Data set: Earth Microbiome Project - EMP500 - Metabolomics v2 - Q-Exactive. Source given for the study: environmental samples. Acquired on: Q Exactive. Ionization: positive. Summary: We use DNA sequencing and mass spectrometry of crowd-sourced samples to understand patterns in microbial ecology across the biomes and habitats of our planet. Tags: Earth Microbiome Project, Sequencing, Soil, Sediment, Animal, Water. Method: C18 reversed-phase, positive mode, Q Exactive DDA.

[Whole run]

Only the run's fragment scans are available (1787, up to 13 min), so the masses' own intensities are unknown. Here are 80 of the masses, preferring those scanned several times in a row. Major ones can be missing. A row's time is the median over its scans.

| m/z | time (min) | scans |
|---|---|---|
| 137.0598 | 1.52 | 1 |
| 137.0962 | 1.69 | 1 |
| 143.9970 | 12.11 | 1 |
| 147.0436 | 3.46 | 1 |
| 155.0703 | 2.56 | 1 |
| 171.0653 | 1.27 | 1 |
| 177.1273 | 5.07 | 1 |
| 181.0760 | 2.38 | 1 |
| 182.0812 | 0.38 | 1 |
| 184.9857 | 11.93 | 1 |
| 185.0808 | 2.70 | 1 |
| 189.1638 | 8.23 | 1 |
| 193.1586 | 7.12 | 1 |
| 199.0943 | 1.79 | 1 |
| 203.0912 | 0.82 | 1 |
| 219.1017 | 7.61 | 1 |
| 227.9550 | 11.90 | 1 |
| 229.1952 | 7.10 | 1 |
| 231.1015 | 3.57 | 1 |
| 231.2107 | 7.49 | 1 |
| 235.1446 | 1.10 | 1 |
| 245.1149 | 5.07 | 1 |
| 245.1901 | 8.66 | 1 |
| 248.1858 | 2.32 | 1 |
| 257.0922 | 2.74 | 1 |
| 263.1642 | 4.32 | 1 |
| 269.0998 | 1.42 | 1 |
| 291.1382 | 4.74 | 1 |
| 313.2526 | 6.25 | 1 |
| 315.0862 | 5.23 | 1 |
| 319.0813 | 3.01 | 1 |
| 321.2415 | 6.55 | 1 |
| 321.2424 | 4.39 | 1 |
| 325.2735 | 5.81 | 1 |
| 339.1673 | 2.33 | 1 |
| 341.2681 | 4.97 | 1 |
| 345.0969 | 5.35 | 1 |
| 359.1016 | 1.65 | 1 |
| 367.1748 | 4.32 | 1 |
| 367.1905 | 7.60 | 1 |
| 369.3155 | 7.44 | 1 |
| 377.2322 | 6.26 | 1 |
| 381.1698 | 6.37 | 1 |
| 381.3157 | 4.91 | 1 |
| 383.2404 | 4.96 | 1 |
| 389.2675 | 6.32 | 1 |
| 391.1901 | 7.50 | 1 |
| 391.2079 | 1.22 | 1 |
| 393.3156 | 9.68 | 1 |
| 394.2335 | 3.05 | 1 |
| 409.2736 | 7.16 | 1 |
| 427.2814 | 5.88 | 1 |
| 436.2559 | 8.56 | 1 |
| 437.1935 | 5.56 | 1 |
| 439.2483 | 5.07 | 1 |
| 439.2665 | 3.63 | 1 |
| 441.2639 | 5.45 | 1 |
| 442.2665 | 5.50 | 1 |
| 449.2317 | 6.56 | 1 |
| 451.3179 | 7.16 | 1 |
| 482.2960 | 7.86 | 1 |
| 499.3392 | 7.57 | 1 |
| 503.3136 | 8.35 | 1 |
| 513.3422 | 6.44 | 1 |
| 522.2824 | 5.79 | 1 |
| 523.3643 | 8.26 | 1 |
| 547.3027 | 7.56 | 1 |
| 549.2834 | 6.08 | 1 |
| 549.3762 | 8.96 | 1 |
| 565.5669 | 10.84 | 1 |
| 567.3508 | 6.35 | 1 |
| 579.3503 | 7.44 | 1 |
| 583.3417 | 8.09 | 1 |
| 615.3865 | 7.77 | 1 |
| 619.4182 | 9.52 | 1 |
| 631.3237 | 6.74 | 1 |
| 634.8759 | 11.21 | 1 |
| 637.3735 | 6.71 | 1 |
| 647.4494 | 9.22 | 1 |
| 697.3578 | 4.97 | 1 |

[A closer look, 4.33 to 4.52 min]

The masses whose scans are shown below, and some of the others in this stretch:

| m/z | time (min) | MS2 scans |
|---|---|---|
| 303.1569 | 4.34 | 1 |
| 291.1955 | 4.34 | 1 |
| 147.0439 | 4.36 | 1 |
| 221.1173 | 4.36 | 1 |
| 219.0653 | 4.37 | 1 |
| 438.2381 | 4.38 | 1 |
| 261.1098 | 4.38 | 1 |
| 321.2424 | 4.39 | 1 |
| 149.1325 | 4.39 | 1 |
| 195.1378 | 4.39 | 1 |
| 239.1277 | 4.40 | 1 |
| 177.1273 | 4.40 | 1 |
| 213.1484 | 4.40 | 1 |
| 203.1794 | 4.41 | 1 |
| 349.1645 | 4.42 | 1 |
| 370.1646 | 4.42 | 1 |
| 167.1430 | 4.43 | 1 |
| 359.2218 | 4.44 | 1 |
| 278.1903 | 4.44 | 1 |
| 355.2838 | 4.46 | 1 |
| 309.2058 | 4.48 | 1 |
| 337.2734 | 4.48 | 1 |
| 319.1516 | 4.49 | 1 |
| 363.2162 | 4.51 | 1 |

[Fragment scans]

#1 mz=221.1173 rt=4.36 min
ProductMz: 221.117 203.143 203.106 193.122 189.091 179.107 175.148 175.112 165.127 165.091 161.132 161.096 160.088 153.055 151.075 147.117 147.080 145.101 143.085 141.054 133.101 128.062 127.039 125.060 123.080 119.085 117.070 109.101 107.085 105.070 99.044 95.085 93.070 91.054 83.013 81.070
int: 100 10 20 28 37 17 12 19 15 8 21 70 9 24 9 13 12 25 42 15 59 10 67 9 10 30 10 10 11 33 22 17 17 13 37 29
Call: Composition C13H17O3+; not identified further.
Peak assignments:
  m/z 81.070 C6H9+
  m/z 83.013 C4H3O2+
  m/z 91.054 C7H7+
  m/z 93.070 C7H9+
  m/z 95.085 C7H11+
  m/z 99.044 C5H7O2+
  m/z 105.070 C8H9+
  m/z 107.085 C8H11+
  m/z 109.101 C8H13+
  m/z 117.070 C9H9+
  m/z 119.085 C9H11+
  m/z 123.080 C8H11O+ (C5H6O2 lost)
  m/z 125.060 C7H9O2+ (C6H8O lost)
  m/z 127.039 C6H7O3+ (C7H10 lost)
  m/z 128.062 C10H8+•
  m/z 141.054 C7H9O3+ (C6H8 lost)
  m/z 143.085 C11H11+ (C2H6O3 lost)
  m/z 145.101 C11H13+ (C2H4O3 lost)
  m/z 147.080 C10H11O+ (C3H6O2 lost)
  m/z 147.117 C11H15+ (C2H2O3 lost)
  m/z 151.075 C9H11O2+ (C4H6O lost)
  m/z 153.055 C8H9O3+ (C5H8 lost)
  m/z 160.088 C11H12O+•
  m/z 161.096 C11H13O+ (C2H4O2 lost)
  m/z 165.091 C10H13O2+ (C3H4O lost)
  m/z 165.127 C11H17O+ (C2O2 lost)
  m/z 175.112 C12H15O+ (CH2O2 lost)
  m/z 179.107 C11H15O2+ (C2H2O lost)
  m/z 189.091 C12H13O2+ (CH4O lost)
  m/z 193.122 C12H17O2+ (CO lost)
  m/z 203.106 C13H15O2+ (H2O lost)
  m/z 221.117 precursor

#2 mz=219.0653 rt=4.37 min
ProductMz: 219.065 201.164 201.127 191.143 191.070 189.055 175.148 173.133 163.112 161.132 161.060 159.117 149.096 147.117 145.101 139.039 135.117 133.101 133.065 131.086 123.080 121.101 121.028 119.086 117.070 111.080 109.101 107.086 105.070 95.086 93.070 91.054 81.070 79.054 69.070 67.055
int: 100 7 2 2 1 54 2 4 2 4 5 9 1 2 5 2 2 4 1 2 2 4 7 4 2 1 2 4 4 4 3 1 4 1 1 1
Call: Ion C12H11O4+, likely [M+H]+ of C12H10O4; structure open.
Peak assignments:
  m/z 105.070 C8H9+
  m/z 119.086 C9H11+ (C3O4 lost)
  m/z 121.028 C7H5O2+ (C5H6O2 lost)
  m/z 131.086 C10H11+ (C2O4 lost)
  m/z 161.060 C10H9O2+ (C2H2O2 lost)
  m/z 189.055 C11H9O3+ (CH2O lost)
  m/z 219.065 precursor
Ranked candidates for C12H10O4 [M+H]+:
  2-(7-hydroxy-4-methyl-2-oxochromen-3-yl)acetaldehyde, Cc1c(CC=O)c(=O)oc2cc(O)ccc12 (0.19)
  not listed (0.81)

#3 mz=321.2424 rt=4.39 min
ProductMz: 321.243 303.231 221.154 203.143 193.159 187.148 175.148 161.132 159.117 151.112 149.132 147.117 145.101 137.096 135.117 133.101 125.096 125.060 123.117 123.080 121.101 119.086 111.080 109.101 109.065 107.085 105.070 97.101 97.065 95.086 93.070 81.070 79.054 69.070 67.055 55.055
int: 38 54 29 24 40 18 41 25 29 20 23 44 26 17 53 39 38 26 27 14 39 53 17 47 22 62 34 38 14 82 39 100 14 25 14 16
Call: Composition C20H33O3+; not identified further.
Peak assignments:
  m/z 55.055 C4H7+
  m/z 67.055 C5H7+
  m/z 69.070 C5H9+
  m/z 79.054 C6H7+
  m/z 81.070 C6H9+
  m/z 93.070 C7H9+
  m/z 95.086 C7H11+
  m/z 97.065 C6H9O+
  m/z 97.101 C7H13+
  m/z 105.070 C8H9+
  m/z 107.085 C8H11+
  m/z 109.065 C7H9O+
  m/z 109.101 C8H13+
  m/z 111.080 C7H11O+
  m/z 119.086 C9H11+
  m/z 123.080 C8H11O+
  m/z 123.117 C9H15+
  m/z 125.060 C7H9O2+
  m/z 125.096 C8H13O+
  m/z 137.096 C9H13O+
  m/z 145.101 C11H13+
  m/z 147.117 C11H15+
  m/z 149.132 C11H17+
  m/z 151.112 C10H15O+
  m/z 159.117 C12H15+
  m/z 161.132 C12H17+
  m/z 175.148 C13H19+
  m/z 187.148 C14H19+
  m/z 193.159 C13H21O+
  m/z 203.143 C14H19O+
  m/z 221.154 C14H21O2+
  m/z 303.231 C20H31O2+ (H2O lost)
  m/z 321.243 precursor

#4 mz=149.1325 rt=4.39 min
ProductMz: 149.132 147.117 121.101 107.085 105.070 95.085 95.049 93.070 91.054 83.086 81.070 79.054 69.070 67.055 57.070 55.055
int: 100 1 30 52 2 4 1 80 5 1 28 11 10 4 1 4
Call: Composition C11H17+; not identified further.
Peak assignments:
  m/z 55.055 C4H7+ (C7H10 lost)
  m/z 67.055 C5H7+ (C6H10 lost)
  m/z 69.070 C5H9+ (C6H8 lost)
  m/z 79.054 C6H7+ (C5H10 lost)
  m/z 81.070 C6H9+ (C5H8 lost)
  m/z 91.054 C7H7+ (C4H10 lost)
  m/z 93.070 C7H9+ (C4H8 lost)
  m/z 95.085 C7H11+ (C4H6 lost)
  m/z 107.085 C8H11+ (C3H6 lost)
  m/z 149.132 precursor

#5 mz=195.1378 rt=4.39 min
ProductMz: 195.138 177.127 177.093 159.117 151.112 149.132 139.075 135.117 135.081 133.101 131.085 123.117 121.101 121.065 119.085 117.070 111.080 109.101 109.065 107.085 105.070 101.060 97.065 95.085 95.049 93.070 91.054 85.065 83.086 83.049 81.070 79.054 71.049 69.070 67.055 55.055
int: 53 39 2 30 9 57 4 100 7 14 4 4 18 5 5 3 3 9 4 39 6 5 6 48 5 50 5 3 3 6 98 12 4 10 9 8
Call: Composition C12H19O2+; not identified further.
Peak assignments:
  m/z 55.055 C4H7+
  m/z 67.055 C5H7+
  m/z 69.070 C5H9+
  m/z 79.054 C6H7+
  m/z 81.070 C6H9+
  m/z 83.049 C5H7O+
  m/z 91.054 C7H7+
  m/z 93.070 C7H9+
  m/z 95.049 C6H7O+
  m/z 95.085 C7H11+
  m/z 97.065 C6H9O+ (C6H10O lost)
  m/z 101.060 C5H9O2+ (C7H10 lost)
  m/z 105.070 C8H9+ (C4H10O2 lost)
  m/z 107.085 C8H11+ (C4H8O2 lost)
  m/z 109.101 C8H13+ (C4H6O2 lost)
  m/z 119.085 C9H11+ (C3H8O2 lost)
  m/z 121.065 C8H9O+ (C4H10O lost)
  m/z 123.117 C9H15+ (C3H4O2 lost)
  m/z 131.085 C10H11+
  m/z 135.081 C9H11O+ (C3H8O lost)
  m/z 149.132 C11H17+ (CH2O2 lost)
  m/z 151.112 C10H15O+ (C2H4O lost)
  m/z 159.117 C12H15+ (2 H2O lost)
  m/z 177.127 C12H17O+ (H2O lost)
  m/z 195.138 precursor

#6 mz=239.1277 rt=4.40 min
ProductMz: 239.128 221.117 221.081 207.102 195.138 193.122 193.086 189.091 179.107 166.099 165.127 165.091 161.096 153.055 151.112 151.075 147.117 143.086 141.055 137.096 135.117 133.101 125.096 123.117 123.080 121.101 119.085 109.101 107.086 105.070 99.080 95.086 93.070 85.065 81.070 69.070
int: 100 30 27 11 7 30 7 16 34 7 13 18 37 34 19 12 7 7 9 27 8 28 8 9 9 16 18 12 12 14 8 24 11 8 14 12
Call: Ion C13H19O4+, likely [M+H]+ of C13H18O4; structure open.
Peak assignments:
  m/z 69.070 C5H9+
  m/z 81.070 C6H9+
  m/z 85.065 C5H9O+
  m/z 93.070 C7H9+
  m/z 95.086 C7H11+
  m/z 99.080 C6H11O+
  m/z 105.070 C8H9+
  m/z 107.086 C8H11+
  m/z 109.101 C8H13+
  m/z 119.085 C9H11+
  m/z 123.080 C8H11O+
  m/z 123.117 C9H15+
  m/z 125.096 C8H13O+
  m/z 137.096 C9H13O+
  m/z 141.055 C7H9O3+ (C6H10O lost)
  m/z 143.086 C11H11+
  m/z 147.117 C11H15+ (C2H4O4 lost)
  m/z 151.075 C9H11O2+ (C4H8O2 lost)
  m/z 151.112 C10H15O+ (C3H4O3 lost)
  m/z 153.055 C8H9O3+ (C5H10O lost)
  m/z 161.096 C11H13O+ (C2H6O3 lost)
  m/z 165.091 C10H13O2+ (C3H6O2 lost)
  m/z 165.127 C11H17O+ (C2H2O3 lost)
  m/z 166.099 C10H14O2+•
  m/z 179.107 C11H15O2+ (C2H4O2 lost)
  m/z 189.091 C12H13O2+
  m/z 193.086 C11H13O3+ (C2H6O lost)
  m/z 193.122 C12H17O2+ (CH2O2 lost)
  m/z 195.138 C12H19O2+ (CO2 lost)
  m/z 207.102 C12H15O3+ (CH4O lost)
  m/z 221.117 C13H17O3+ (H2O lost)
  m/z 239.128 precursor
Ranked candidates for C13H18O4 [M+H]+:
  COC1=CC(=O)OC12CC(C)C(C)(O)C=C2C (0.20)
  not listed (0.80)

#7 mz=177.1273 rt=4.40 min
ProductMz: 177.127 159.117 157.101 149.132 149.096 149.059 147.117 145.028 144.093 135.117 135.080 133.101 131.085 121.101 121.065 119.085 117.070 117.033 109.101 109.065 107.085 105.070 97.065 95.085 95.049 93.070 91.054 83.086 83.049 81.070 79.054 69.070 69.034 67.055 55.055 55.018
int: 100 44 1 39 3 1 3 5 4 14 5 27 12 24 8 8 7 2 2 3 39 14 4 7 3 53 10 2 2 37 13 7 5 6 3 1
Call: Composition C12H17O+; not identified further.
Peak assignments:
  m/z 55.055 C4H7+
  m/z 67.055 C5H7+
  m/z 69.034 C4H5O+
  m/z 69.070 C5H9+
  m/z 79.054 C6H7+ (C6H10O lost)
  m/z 81.070 C6H9+ (C6H8O lost)
  m/z 91.054 C7H7+ (C5H10O lost)
  m/z 93.070 C7H9+ (C5H8O lost)
  m/z 95.049 C6H7O+ (C6H10 lost)
  m/z 95.085 C7H11+ (C5H6O lost)
  m/z 97.065 C6H9O+ (C6H8 lost)
  m/z 105.070 C8H9+ (C4H8O lost)
  m/z 107.085 C8H11+ (C4H6O lost)
  m/z 109.065 C7H9O+ (C5H8 lost)
  m/z 117.070 C9H9+ (C3H8O lost)
  m/z 119.085 C9H11+ (C3H6O lost)
  m/z 121.065 C8H9O+ (C4H8 lost)
  m/z 131.085 C10H11+ (C2H6O lost)
  m/z 135.080 C9H11O+ (C3H6 lost)
  m/z 147.117 C11H15+ (CH2O lost)
  m/z 149.096 C10H13O+ (C2H4 lost)
  m/z 149.132 C11H17+ (CO lost)
  m/z 159.117 C12H15+ (H2O lost)
  m/z 177.127 precursor

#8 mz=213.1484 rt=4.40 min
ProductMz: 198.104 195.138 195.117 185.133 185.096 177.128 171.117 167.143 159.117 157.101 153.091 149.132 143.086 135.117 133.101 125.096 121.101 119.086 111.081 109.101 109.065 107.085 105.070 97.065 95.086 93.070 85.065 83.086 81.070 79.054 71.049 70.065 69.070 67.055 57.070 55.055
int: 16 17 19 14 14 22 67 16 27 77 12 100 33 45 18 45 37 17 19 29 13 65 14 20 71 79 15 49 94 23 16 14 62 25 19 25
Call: Level 4: C12H21O3+.
Peak assignments:
  m/z 55.055 C4H7+
  m/z 57.070 C4H9+
  m/z 67.055 C5H7+
  m/z 69.070 C5H9+
  m/z 71.049 C4H7O+
  m/z 79.054 C6H7+
  m/z 81.070 C6H9+
  m/z 83.086 C6H11+
  m/z 85.065 C5H9O+
  m/z 93.070 C7H9+
  m/z 95.086 C7H11+
  m/z 97.065 C6H9O+
  m/z 105.070 C8H9+
  m/z 107.085 C8H11+
  m/z 109.065 C7H9O+
  m/z 109.101 C8H13+
  m/z 111.081 C7H11O+
  m/z 119.086 C9H11+
  m/z 125.096 C8H13O+ (C4H8O2 lost)
  m/z 143.086 C11H11+
  m/z 149.132 C11H17+ (CH2O2 + H2O lost)
  m/z 153.091 C9H13O2+ (C3H8O lost)
  m/z 159.117 C12H15+ (3 H2O lost)
  m/z 167.143 C11H19O+ (CH2O2 lost)
  m/z 177.128 C12H17O+ (2 H2O lost)
  m/z 195.138 C12H19O2+ (H2O lost)

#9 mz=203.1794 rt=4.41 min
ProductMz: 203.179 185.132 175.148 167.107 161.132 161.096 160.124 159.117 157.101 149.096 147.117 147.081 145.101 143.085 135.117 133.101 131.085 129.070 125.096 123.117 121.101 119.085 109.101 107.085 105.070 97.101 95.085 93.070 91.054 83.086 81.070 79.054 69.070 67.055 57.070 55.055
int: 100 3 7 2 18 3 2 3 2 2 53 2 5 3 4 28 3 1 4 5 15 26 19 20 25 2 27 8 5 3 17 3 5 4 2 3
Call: Composition C15H23+; not identified further.
Peak assignments:
  m/z 55.055 C4H7+
  m/z 67.055 C5H7+
  m/z 69.070 C5H9+
  m/z 79.054 C6H7+
  m/z 81.070 C6H9+
  m/z 83.086 C6H11+
  m/z 91.054 C7H7+
  m/z 93.070 C7H9+
  m/z 95.085 C7H11+
  m/z 105.070 C8H9+ (C7H14 lost)
  m/z 107.085 C8H11+ (C7H12 lost)
  m/z 109.101 C8H13+ (C7H10 lost)
  m/z 119.085 C9H11+ (C6H12 lost)
  m/z 123.117 C9H15+ (C6H8 lost)
  m/z 131.085 C10H11+ (C5H12 lost)
  m/z 145.101 C11H13+ (C4H10 lost)
  m/z 147.117 C11H15+ (C4H8 lost)
  m/z 159.117 C12H15+ (C3H8 lost)
  m/z 161.132 C12H17+ (C3H6 lost)
  m/z 175.148 C13H19+ (C2H4 lost)
  m/z 203.179 precursor

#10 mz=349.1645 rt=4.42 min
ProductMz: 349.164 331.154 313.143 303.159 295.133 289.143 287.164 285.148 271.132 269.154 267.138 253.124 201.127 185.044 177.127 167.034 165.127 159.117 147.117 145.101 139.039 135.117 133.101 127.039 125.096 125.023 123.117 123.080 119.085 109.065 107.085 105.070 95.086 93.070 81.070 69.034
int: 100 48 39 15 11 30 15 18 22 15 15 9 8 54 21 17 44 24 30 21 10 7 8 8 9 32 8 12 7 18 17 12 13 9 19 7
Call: Composition C19H25O6+; not identified further.
Peak assignments:
  m/z 69.034 C4H5O+
  m/z 81.070 C6H9+
  m/z 93.070 C7H9+
  m/z 95.086 C7H11+
  m/z 105.070 C8H9+
  m/z 107.085 C8H11+
  m/z 109.065 C7H9O+
  m/z 119.085 C9H11+
  m/z 123.080 C8H11O+
  m/z 123.117 C9H15+
  m/z 125.023 C6H5O3+
  m/z 125.096 C8H13O+
  m/z 127.039 C6H7O3+
  m/z 139.039 C7H7O3+
  m/z 145.101 C11H13+
  m/z 147.117 C11H15+
  m/z 159.117 C12H15+
  m/z 165.127 C11H17O+
  m/z 167.034 C8H7O4+
  m/z 177.127 C12H17O+
  m/z 185.044 C8H9O5+
  m/z 201.127 C14H17O+
  m/z 267.138 C18H19O2+
  m/z 269.154 C18H21O2+ (CH4O4 lost)
  m/z 271.132 C17H19O3+ (C2H6O3 lost)
  m/z 285.148 C18H21O3+ (CH2O2 + H2O lost)
  m/z 287.164 C18H23O3+ (CH2O3 lost)
  m/z 289.143 C17H21O4+ (C2H4O2 lost)
  m/z 295.133 C19H19O3+ (3 H2O lost)
  m/z 303.159 C18H23O4+ (CH2O2 lost)
  m/z 313.143 C19H21O4+ (2 H2O lost)
  m/z 331.154 C19H23O5+ (H2O lost)
  m/z 349.164 precursor
Ranked candidates for C19H24O6 [M+H]+:
  Abyssomicin I, CC1CCC(=O)C2=C3OC4(C)C(C)CC3(OC2=O)C(C=CC1O)C4O (0.19)
  Abybetaomicin H, CC1CC(C)C(=O)C2=C3OC4C(C)CC3(OC2=O)C(CCC1=O)C4O (0.07)
  C=C(C)C1CC=C2C(=O)OC(CC3(C)CC(=O)C(CC(=O)C1)O3)C2O (0.05)
  not listed (0.69)

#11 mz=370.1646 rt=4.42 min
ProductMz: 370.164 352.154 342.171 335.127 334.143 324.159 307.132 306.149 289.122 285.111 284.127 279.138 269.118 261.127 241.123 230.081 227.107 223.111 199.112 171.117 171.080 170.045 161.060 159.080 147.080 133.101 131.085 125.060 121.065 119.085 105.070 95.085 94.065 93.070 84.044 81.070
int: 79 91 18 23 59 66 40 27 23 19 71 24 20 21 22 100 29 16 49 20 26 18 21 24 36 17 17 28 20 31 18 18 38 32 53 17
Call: Composition C21H24NO5+; not identified further.
Peak assignments:
  m/z 81.070 C6H9+
  m/z 84.044 C4H6NO+
  m/z 93.070 C7H9+
  m/z 94.065 C6H8N+
  m/z 95.085 C7H11+
  m/z 105.070 C8H9+
  m/z 119.085 C9H11+
  m/z 121.065 C8H9O+
  m/z 125.060 C7H9O2+
  m/z 131.085 C10H11+
  m/z 147.080 C10H11O+
  m/z 159.080 C11H11O+
  m/z 161.060 C10H9O2+
  m/z 170.045 C7H8NO4+
  m/z 171.080 C12H11O+
  m/z 171.117 C13H15+
  m/z 199.112 C14H15O+
  m/z 223.111 C16H15O+
  m/z 227.107 C15H15O2+
  m/z 230.081 C13H12NO3+
  m/z 241.123 C16H17O2+
  m/z 261.127 C19H17O+
  m/z 269.118 C17H17O3+
  m/z 279.138 C19H19O2+ (C2H5NO3 lost)
  m/z 284.127 C17H18NO3+ (C4H6O2 lost)
  m/z 289.122 C20H17O2+
  m/z 306.149 C20H20NO2+ (CH2O2 + H2O lost)
  m/z 324.159 C20H22NO3+ (CH2O2 lost)
  m/z 334.143 C21H20NO3+ (2 H2O lost)
  m/z 335.127 C21H19O4+ (H2O + NH3 lost)
  m/z 342.171 C20H24NO4+ (CO lost)
  m/z 352.154 C21H22NO4+ (H2O lost)
  m/z 370.164 precursor

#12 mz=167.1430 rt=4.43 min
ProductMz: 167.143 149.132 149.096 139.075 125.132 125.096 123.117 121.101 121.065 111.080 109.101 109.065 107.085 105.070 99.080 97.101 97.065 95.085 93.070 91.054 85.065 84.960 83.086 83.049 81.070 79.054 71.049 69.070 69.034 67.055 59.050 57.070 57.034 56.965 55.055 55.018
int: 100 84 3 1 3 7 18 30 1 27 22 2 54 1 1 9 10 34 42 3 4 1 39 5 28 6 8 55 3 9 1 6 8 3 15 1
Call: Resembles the [M+H-2H2O]+ spectrum of 12-Hydroxy lauric acid (O=C(O)CCCCCCCCCCCO, m/z 181.1587); the precursor differs by -CH2. (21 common, 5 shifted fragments) That gives C11H19O+.
Peak assignments:
  m/z 55.018 C3H3O+
  m/z 55.055 C4H7+
  m/z 57.034 C3H5O+
  m/z 57.070 C4H9+
  m/z 59.050 C3H7O+
  m/z 67.055 C5H7+
  m/z 69.034 C4H5O+ (C7H14 lost)
  m/z 69.070 C5H9+ (C6H10O lost)
  m/z 71.049 C4H7O+ (C7H12 lost)
  m/z 79.054 C6H7+ (C5H12O lost)
  m/z 81.070 C6H9+ (C5H10O lost)
  m/z 83.049 C5H7O+ (C6H12 lost)
  m/z 83.086 C6H11+ (C5H8O lost)
  m/z 85.065 C5H9O+ (C6H10 lost)
  m/z 91.054 C7H7+
  m/z 93.070 C7H9+ (C4H10O lost)
  m/z 95.085 C7H11+ (C4H8O lost)
  m/z 97.065 C6H9O+ (C5H10 lost)
  m/z 97.101 C7H13+ (C4H6O lost)
  m/z 99.080 C6H11O+ (C5H8 lost)
  m/z 105.070 C8H9+
  m/z 107.085 C8H11+ (C3H8O lost)
  m/z 109.101 C8H13+ (C3H6O lost)
  m/z 111.080 C7H11O+ (C4H8 lost)
  m/z 123.117 C9H15+ (C2H4O lost)
  m/z 125.096 C8H13O+ (C3H6 lost)
  m/z 125.132 C9H17+ (C2H2O lost)
  m/z 149.132 C11H17+ (H2O lost)
  m/z 167.143 precursor

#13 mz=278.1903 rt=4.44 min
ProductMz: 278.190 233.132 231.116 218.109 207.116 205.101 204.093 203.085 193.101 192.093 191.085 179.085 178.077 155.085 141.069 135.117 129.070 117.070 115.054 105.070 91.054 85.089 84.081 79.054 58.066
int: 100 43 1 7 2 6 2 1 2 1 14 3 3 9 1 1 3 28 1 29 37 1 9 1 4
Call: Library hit: Amitriptyline; C20H23N; [M+H]+; c12ccccc1CCc1ccccc1C2=CCCN(C)C. Compound class: Benzenoids > Dibenzocycloheptenes.
Peak assignments:
  m/z 58.066 C3H8N+ dimethyliminium
  m/z 84.081 C5H10N+
  m/z 91.054 C7H7+ benzyl/tropylium
  m/z 105.070 C8H9+
  m/z 115.054 C9H7+
  m/z 117.070 C9H9+
  m/z 129.070 C10H9+
  m/z 141.069 C11H9+
  m/z 155.085 C12H11+
  m/z 179.085 C14H11+ (C6H13N lost)
  m/z 191.085 C15H11+ (C5H13N lost)
  m/z 193.101 C15H13+ (C5H11N lost)
  m/z 205.101 C16H13+ (piece *C=C1c2ccccc2CCc2ccccc21)
  m/z 207.116 C16H15+ (piece *C=C1c2ccccc2CCc2ccccc21)
  m/z 218.109 C17H14+•
  m/z 233.132 C18H17+ (C2H7N lost)
  m/z 278.190 precursor

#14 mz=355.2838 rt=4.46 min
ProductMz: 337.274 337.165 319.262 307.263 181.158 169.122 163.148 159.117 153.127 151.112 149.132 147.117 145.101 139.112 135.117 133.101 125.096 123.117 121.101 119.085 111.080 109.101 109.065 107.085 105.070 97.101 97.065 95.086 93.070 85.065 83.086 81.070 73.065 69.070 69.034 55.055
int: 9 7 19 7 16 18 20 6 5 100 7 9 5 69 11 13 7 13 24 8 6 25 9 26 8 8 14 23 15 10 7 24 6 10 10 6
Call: Ion C21H39O4+, likely [M+H]+ of C21H38O4; structure open.
Peak assignments:
  m/z 55.055 C4H7+
  m/z 69.034 C4H5O+
  m/z 69.070 C5H9+
  m/z 73.065 C4H9O+
  m/z 81.070 C6H9+
  m/z 83.086 C6H11+
  m/z 85.065 C5H9O+
  m/z 93.070 C7H9+
  m/z 95.086 C7H11+
  m/z 97.065 C6H9O+
  m/z 97.101 C7H13+
  m/z 105.070 C8H9+
  m/z 107.085 C8H11+
  m/z 109.065 C7H9O+
  m/z 109.101 C8H13+
  m/z 111.080 C7H11O+
  m/z 119.085 C9H11+
  m/z 123.117 C9H15+
  m/z 125.096 C8H13O+
  m/z 139.112 C9H15O+
  m/z 145.101 C11H13+
  m/z 147.117 C11H15+
  m/z 149.132 C11H17+
  m/z 151.112 C10H15O+
  m/z 153.127 C10H17O+
  m/z 159.117 C12H15+
  m/z 163.148 C12H19+
  m/z 169.122 C10H17O2+
  m/z 181.158 C12H21O+
  m/z 307.263 C20H35O2+ (CH4O2 lost)
  m/z 319.262 C21H35O2+ (2 H2O lost)
  m/z 337.274 C21H37O3+ (H2O lost)

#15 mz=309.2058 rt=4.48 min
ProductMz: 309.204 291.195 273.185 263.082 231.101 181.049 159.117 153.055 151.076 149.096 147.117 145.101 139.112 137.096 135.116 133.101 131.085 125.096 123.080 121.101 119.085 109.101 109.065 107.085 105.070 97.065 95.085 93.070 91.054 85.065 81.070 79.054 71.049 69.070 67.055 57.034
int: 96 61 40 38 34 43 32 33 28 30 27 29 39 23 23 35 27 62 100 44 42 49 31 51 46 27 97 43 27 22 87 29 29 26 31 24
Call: Composition C18H29O4+; not identified further.
Peak assignments:
  m/z 57.034 C3H5O+
  m/z 67.055 C5H7+
  m/z 69.070 C5H9+
  m/z 71.049 C4H7O+
  m/z 79.054 C6H7+
  m/z 81.070 C6H9+
  m/z 85.065 C5H9O+
  m/z 91.054 C7H7+
  m/z 93.070 C7H9+
  m/z 95.085 C7H11+
  m/z 97.065 C6H9O+
  m/z 105.070 C8H9+
  m/z 107.085 C8H11+
  m/z 109.065 C7H9O+
  m/z 109.101 C8H13+
  m/z 119.085 C9H11+
  m/z 123.080 C8H11O+
  m/z 125.096 C8H13O+
  m/z 131.085 C10H11+
  m/z 137.096 C9H13O+
  m/z 139.112 C9H15O+
  m/z 145.101 C11H13+
  m/z 147.117 C11H15+
  m/z 149.096 C10H13O+
  m/z 151.076 C9H11O2+
  m/z 153.055 C8H9O3+
  m/z 159.117 C12H15+
  m/z 181.049 C9H9O4+
  m/z 273.185 C18H25O2+ (2 H2O lost)
  m/z 291.195 C18H27O3+ (H2O lost)
  m/z 309.204 precursor

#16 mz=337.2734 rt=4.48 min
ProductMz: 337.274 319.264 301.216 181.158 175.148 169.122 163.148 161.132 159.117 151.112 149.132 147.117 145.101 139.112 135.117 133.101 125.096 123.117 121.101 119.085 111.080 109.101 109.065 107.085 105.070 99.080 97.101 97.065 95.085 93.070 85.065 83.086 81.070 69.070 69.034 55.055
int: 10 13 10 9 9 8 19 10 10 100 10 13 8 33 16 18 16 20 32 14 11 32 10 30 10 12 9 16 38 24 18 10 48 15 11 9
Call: Appears at about the same time as scan 14, and together they fit one molecule, C21H38O4, as [M+H]+ there and [M+H-H2O]+ here. The ion is then C21H37O3+.
Peak assignments:
  m/z 55.055 C4H7+
  m/z 69.034 C4H5O+
  m/z 69.070 C5H9+
  m/z 81.070 C6H9+
  m/z 83.086 C6H11+
  m/z 85.065 C5H9O+
  m/z 93.070 C7H9+
  m/z 95.085 C7H11+
  m/z 97.065 C6H9O+
  m/z 97.101 C7H13+
  m/z 99.080 C6H11O+
  m/z 105.070 C8H9+
  m/z 107.085 C8H11+
  m/z 109.065 C7H9O+
  m/z 109.101 C8H13+
  m/z 111.080 C7H11O+
  m/z 119.085 C9H11+
  m/z 123.117 C9H15+
  m/z 125.096 C8H13O+
  m/z 139.112 C9H15O+
  m/z 145.101 C11H13+
  m/z 147.117 C11H15+
  m/z 149.132 C11H17+
  m/z 151.112 C10H15O+
  m/z 159.117 C12H15+
  m/z 161.132 C12H17+
  m/z 163.148 C12H19+
  m/z 169.122 C10H17O2+
  m/z 175.148 C13H19+
  m/z 181.158 C12H21O+
  m/z 319.264 C21H35O2+ (H2O lost)
  m/z 337.274 precursor

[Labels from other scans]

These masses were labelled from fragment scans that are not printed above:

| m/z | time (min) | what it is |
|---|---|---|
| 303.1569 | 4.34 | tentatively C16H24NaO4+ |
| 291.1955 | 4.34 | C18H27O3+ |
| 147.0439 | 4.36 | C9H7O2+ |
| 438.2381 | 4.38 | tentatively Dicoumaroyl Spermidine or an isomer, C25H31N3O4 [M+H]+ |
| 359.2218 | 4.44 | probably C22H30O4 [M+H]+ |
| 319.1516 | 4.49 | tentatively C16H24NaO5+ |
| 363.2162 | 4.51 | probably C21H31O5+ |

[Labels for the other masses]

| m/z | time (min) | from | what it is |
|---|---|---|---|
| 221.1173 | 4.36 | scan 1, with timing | probably [M+H-H2O]+ of the molecule that gives 239.1277 (C13H18O4) |
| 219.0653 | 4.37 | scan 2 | probably C12H10O4 [M+H]+ |
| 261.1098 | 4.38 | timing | probably [M+Na]+ of the molecule that gives 239.1277 (C13H18O4) |
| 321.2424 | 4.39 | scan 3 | C20H33O3+ |
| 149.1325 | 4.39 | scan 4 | C11H17+ |
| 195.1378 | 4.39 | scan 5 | C12H19O2+ |
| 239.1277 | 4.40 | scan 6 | probably C13H18O4 [M+H]+ |
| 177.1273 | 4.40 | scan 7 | C12H17O+ |
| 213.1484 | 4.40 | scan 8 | C12H21O3+ |
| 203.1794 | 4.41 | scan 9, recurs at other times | C15H23+ (perhaps background, or a peak's tail) |
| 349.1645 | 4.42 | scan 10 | C19H25O6+ |
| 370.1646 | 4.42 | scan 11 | C21H24NO5+ |
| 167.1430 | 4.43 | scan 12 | C11H19O+ |
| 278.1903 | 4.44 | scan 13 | putatively Amitriptyline, C20H23N [M+H]+ |
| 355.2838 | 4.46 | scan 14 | probably C21H38O4 [M+H]+ |
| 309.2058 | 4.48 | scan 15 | C18H29O4+ |
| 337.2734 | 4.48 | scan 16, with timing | probably [M+H-H2O]+ of the molecule that gives 355.2838 (C21H38O4) |

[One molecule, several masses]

- At 4.40 min, 3 masses probably come from one molecule, C13H18O4: 239.1277 [M+H]+, 261.1098 [M+Na]+ and 221.1173 [M+H-H2O]+.
- At 4.46 min, 2 masses probably come from one molecule, C21H38O4: 355.2838 [M+H]+ and 337.2734 [M+H-H2O]+.